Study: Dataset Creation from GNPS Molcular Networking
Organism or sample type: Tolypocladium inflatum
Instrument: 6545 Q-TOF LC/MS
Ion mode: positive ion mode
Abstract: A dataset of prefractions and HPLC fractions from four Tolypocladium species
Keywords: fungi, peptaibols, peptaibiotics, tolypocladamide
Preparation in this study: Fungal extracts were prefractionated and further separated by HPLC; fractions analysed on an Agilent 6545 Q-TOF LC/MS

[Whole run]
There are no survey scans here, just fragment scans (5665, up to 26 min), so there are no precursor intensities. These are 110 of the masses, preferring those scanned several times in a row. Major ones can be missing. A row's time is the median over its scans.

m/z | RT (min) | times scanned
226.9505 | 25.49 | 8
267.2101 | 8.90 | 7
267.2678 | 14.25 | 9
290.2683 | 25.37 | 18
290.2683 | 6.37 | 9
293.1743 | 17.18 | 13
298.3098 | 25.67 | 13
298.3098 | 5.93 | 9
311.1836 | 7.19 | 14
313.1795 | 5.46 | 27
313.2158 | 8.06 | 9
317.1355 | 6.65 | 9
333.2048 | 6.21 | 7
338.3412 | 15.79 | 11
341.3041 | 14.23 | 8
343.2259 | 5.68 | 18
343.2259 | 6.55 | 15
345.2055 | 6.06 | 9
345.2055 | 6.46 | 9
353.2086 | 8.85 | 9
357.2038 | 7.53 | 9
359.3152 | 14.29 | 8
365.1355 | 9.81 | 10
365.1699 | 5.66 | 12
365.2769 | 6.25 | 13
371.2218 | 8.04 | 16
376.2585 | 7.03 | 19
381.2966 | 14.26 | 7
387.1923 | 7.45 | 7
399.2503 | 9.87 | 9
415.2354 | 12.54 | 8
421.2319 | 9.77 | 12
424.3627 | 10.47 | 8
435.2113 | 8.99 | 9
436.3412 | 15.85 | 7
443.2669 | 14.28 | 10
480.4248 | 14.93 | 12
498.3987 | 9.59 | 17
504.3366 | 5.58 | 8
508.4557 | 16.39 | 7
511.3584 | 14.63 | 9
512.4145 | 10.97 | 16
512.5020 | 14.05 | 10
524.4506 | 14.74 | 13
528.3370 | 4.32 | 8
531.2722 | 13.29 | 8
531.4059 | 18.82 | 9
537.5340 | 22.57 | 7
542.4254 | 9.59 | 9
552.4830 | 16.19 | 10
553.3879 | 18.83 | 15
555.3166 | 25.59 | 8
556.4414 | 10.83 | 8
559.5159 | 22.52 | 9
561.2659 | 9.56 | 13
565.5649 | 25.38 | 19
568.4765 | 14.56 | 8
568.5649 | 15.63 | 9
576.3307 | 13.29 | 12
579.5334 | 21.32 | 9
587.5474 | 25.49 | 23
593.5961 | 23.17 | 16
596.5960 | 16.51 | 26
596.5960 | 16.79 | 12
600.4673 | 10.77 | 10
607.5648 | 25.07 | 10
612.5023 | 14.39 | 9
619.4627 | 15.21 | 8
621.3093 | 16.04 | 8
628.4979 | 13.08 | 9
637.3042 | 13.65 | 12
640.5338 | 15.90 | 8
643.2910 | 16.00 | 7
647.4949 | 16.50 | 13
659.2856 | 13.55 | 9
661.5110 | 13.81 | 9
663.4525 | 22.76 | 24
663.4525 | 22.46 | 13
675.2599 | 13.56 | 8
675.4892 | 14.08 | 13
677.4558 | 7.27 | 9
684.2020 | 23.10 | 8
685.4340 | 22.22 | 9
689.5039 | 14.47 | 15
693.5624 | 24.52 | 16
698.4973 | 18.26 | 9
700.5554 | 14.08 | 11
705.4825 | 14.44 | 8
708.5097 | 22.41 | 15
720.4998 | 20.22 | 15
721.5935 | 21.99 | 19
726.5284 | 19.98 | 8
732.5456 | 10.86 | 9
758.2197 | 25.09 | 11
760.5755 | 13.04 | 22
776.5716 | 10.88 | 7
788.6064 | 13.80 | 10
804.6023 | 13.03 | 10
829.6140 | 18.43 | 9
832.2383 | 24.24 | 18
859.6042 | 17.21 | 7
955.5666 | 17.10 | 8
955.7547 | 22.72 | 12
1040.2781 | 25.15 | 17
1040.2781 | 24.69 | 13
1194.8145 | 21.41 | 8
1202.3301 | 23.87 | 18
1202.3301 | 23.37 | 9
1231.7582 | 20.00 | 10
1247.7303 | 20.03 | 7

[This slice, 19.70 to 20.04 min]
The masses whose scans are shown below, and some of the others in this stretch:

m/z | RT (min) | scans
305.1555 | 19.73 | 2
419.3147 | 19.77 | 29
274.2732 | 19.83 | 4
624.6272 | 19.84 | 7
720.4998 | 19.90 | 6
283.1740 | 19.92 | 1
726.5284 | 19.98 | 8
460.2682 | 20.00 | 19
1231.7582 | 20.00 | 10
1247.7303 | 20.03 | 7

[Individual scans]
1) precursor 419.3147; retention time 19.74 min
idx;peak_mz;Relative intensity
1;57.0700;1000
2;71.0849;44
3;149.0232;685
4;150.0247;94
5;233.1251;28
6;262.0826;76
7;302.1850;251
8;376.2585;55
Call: C26H43O4+; most likely C26H42O4 as [M+H]+. No structure assigned. Confidence 0.95.
Assigned peaks: m/z 57.0700 C4H9+ | m/z 71.0849 C5H11+ | m/z 149.0232 C8H5O3+

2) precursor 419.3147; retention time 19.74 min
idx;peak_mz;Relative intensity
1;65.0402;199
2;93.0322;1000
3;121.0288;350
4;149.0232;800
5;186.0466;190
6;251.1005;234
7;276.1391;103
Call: The ion is C26H43O4+. This scan alone may not settle the call.

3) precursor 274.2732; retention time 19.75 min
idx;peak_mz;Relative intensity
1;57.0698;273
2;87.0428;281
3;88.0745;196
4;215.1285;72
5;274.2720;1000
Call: Ion formula probably C16H36NO2+.

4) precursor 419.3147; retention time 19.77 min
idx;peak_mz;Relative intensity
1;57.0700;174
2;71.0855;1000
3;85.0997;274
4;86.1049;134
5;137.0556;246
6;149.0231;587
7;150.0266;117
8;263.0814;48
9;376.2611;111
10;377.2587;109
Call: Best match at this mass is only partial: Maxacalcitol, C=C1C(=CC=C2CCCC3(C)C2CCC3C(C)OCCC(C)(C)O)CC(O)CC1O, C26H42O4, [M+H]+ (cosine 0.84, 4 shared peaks). Candidate ion formulas, none certain: C26H43O4+, score 0.33. Small ions: 71.0855 C5H11+, 57.0700 C4H9+.

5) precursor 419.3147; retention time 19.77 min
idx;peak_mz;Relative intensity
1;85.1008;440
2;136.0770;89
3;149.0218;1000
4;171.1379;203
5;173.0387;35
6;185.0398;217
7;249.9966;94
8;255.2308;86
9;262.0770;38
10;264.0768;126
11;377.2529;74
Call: The ion is C26H43O4+.

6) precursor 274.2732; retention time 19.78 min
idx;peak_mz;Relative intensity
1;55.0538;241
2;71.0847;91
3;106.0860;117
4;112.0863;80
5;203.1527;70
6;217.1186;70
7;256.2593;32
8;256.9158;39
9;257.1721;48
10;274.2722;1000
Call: The ion is C16H36NO2+. Confidence 0.92.
Structure candidates, most likely first: Lauryldiethanolamine, CCCCCCCCCCCCN(CCO)CCO as [M+H]+ (0.12) | Methyl pentadecanoate, CCCCCCCCCCCCCCC(=O)OC as [M+NH4]+ (0.06) | not listed (0.82)
Assigned peaks: m/z 55.0538 C4H7+ | m/z 71.0847 C5H11+ | m/z 106.0860 C4H12NO2+ | m/z 274.2722 C16H36NO2+ (precursor)

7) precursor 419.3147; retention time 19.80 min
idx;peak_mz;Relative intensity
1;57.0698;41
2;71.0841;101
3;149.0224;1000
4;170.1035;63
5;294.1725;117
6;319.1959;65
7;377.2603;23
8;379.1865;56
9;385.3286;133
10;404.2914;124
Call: The ion is C26H43O4+. Confidence 0.98. Likely class: Benzene and substituted derivatives.
Structure candidates for C26H42O4 [M+H]+, most likely first: Octyl decyl phthalate, CCCCCCCCCCOC(=O)c1ccccc1C(=O)OCCCCCCCC (0.04) | Diisononyl phthalate, CC(C)CCCCCCOC(=O)c1ccccc1C(=O)OCCCCCCC(C)C (0.03) | 2-octadecoxycarbonylbenzoic acid, CCCCCCCCCCCCCCCCCCOC(=O)c1ccccc1C(=O)O (0.03) | not listed (0.90)
Assigned peaks: m/z 57.0698 C4H9+ | m/z 149.0224 C8H5O3+ | m/z 404.2914 C25H40O4+•

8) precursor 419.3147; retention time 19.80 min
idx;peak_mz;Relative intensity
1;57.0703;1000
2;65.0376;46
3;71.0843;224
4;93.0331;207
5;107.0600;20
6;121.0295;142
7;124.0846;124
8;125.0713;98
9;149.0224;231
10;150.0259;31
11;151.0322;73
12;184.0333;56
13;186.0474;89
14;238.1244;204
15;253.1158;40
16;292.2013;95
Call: C26H43O4+; most likely C26H42O4 as [M+H]+. No structure assigned. This scan alone may not settle the call. Confidence 0.80.
Structure candidates for C26H42O4 [M+H]+, most likely first: Octyl decyl phthalate, CCCCCCCCCCOC(=O)c1ccccc1C(=O)OCCCCCCCC (0.15) | Diisononyl phthalate, CC(C)CCCCCCOC(=O)c1ccccc1C(=O)OCCCCCCC(C)C (0.08) | Dinonyl phthalate, CCCCCCCCCOC(=O)c1ccccc1C(=O)OCCCCCCCCC (0.07) | 1-O-heptyl 2-O-undecyl benzene-1,2-dicarboxylate, CCCCCCCCCCCOC(=O)c1ccccc1C(=O)OCCCCCCC (0.05) | 2-octadecoxycarbonylbenzoic acid, CCCCCCCCCCCCCCCCCCOC(=O)c1ccccc1C(=O)O (0.04) | not listed (0.61)
Assigned peaks: m/z 57.0703 C4H9+ | m/z 65.0376 C5H5+ | m/z 93.0331 C6H5O+ | m/z 149.0224 C8H5O3+

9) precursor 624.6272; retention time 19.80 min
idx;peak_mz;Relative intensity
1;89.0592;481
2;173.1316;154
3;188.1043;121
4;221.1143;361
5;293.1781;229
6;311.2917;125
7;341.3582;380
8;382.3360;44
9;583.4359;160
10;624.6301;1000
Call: The ion is C40H82NO3+. This scan alone may not settle the call.

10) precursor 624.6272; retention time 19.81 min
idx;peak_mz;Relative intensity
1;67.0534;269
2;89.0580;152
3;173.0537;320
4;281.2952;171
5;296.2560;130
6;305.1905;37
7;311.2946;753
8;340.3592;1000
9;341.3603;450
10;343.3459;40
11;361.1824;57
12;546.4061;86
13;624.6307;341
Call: The ion is C40H82NO3+. This scan alone may not settle the call.

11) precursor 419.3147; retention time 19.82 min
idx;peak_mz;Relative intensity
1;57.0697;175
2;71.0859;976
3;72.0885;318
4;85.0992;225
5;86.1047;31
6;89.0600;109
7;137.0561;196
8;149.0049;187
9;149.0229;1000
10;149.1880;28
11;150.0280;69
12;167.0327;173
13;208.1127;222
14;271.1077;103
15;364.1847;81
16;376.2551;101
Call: C26H43O4+; most likely C26H42O4 as [M+H]+. No structure assigned. This scan alone may not settle the call. Confidence 0.93.
Assigned peaks: m/z 57.0697 C4H9+ | m/z 71.0859 C5H11+ | m/z 149.0229 C8H5O3+ | m/z 167.0327 C8H7O4+

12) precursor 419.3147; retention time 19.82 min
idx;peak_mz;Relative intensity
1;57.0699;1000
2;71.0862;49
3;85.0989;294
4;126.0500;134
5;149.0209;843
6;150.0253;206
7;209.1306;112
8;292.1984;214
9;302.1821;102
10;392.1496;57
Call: The ion is C26H43O4+. This scan alone may not settle the call. Some main peaks are unassigned, so the spectrum may be mixed.

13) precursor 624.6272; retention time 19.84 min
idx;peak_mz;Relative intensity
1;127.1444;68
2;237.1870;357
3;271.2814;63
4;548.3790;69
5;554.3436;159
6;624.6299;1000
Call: Ion formula probably C40H82NO3+. This scan alone may not settle the call.

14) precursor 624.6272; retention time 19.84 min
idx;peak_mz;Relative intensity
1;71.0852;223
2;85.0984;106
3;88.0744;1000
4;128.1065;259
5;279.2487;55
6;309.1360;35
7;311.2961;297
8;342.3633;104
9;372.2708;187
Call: Ion formula probably C40H82NO3+.

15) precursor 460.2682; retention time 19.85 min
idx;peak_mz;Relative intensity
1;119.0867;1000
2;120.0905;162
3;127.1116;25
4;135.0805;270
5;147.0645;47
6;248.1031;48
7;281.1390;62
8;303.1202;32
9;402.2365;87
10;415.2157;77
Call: Ion formula probably C26H38NO6+. This scan alone may not settle the call.

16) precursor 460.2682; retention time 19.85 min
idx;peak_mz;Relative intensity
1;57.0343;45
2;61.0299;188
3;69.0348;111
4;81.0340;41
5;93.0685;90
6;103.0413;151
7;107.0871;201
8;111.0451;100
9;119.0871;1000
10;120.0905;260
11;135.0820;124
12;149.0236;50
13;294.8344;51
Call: The ion is C26H38NO6+. This scan alone may not settle the call. Some main peaks are unassigned, so the spectrum may be mixed.

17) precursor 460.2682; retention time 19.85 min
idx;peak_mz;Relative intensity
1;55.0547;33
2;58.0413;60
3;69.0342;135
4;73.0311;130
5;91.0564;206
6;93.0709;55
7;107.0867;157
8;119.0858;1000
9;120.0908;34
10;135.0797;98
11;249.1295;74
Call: The ion is C26H38NO6+. This scan alone may not settle the call. Confidence 0.90.
Assigned peaks: m/z 69.0342 C4H5O+ | m/z 119.0858 C9H11+ | m/z 135.0797 C9H11O+

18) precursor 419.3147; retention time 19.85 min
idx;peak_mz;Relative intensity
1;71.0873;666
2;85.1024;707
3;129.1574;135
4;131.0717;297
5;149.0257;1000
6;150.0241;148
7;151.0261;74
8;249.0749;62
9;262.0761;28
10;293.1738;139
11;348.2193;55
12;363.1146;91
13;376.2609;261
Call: The ion is C26H43O4+. This scan alone may not settle the call. Some main peaks are unassigned, so the spectrum may be mixed.

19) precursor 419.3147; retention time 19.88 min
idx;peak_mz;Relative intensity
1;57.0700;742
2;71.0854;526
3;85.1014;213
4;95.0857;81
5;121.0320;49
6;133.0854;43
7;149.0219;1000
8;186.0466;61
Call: Level 2: Diisononyl phthalate | C26H42O4 | [M+H]+ | CC(C)CCCCCCOC(=O)c1ccccc1C(=O)OCCCCCCC(C)C Stereochemistry is not determined.
Assigned peaks: m/z 57.0700 C4H9+ | m/z 71.0854 C5H11+ | m/z 85.1014 C6H13+

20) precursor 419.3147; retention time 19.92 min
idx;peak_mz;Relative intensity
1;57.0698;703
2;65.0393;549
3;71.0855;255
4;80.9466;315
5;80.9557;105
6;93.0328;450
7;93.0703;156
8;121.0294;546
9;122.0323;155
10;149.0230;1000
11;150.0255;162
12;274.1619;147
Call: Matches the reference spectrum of Diisononyl phthalate. Formula C26H42O4, ion [M+H]+, structure CC(C)CCCCCCOC(=O)c1ccccc1C(=O)OCCCCCCC(C)C. A positional isomer or stereoisomer could give the same spectrum.
Assigned peaks: m/z 57.0698 C4H9+ | m/z 65.0393 C5H5+ | m/z 71.0855 C5H11+ | m/z 93.0328 C6H5O+ | m/z 149.0230 C8H5O3+

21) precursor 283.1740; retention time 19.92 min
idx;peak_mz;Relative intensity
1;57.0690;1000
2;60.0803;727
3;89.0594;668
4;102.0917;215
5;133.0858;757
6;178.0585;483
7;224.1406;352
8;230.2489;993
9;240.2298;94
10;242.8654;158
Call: Tentatively Hexaethylene glycol, OCCOCCOCCOCCOCCOCCO (C12H26O7, [M+H]+). Some main peaks are unassigned, so the spectrum may be mixed.

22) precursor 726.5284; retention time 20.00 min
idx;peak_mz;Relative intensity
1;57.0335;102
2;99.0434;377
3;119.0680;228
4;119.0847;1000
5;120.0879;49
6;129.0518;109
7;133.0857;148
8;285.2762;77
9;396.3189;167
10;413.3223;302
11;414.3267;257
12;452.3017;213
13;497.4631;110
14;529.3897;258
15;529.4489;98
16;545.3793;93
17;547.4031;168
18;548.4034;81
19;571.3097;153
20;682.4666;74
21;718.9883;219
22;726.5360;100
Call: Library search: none. No confident formula. Small ions: 119.0847 C9H11+, 57.0335 C3H5O+.

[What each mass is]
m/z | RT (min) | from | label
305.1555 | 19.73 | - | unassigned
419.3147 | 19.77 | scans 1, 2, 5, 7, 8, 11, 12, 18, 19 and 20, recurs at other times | putatively Diisononyl phthalate or an isomer, C26H42O4 [M+H]+, usually a lab contaminant (perhaps background, or a peak's tail)
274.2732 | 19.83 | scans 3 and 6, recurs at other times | tentatively C16H36NO2+ (perhaps background, or a peak's tail)
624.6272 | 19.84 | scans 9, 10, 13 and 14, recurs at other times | probably C40H82NO3+ (perhaps background, or a peak's tail)
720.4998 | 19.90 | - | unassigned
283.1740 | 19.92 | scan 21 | tentatively Hexaethylene glycol, C12H26O7 [M+H]+ (the spectrum may be mixed), usually a lab contaminant
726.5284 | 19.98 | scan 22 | unassigned
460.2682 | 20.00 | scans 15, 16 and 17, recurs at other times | tentatively C26H38NO6+ (perhaps background, or a peak's tail)
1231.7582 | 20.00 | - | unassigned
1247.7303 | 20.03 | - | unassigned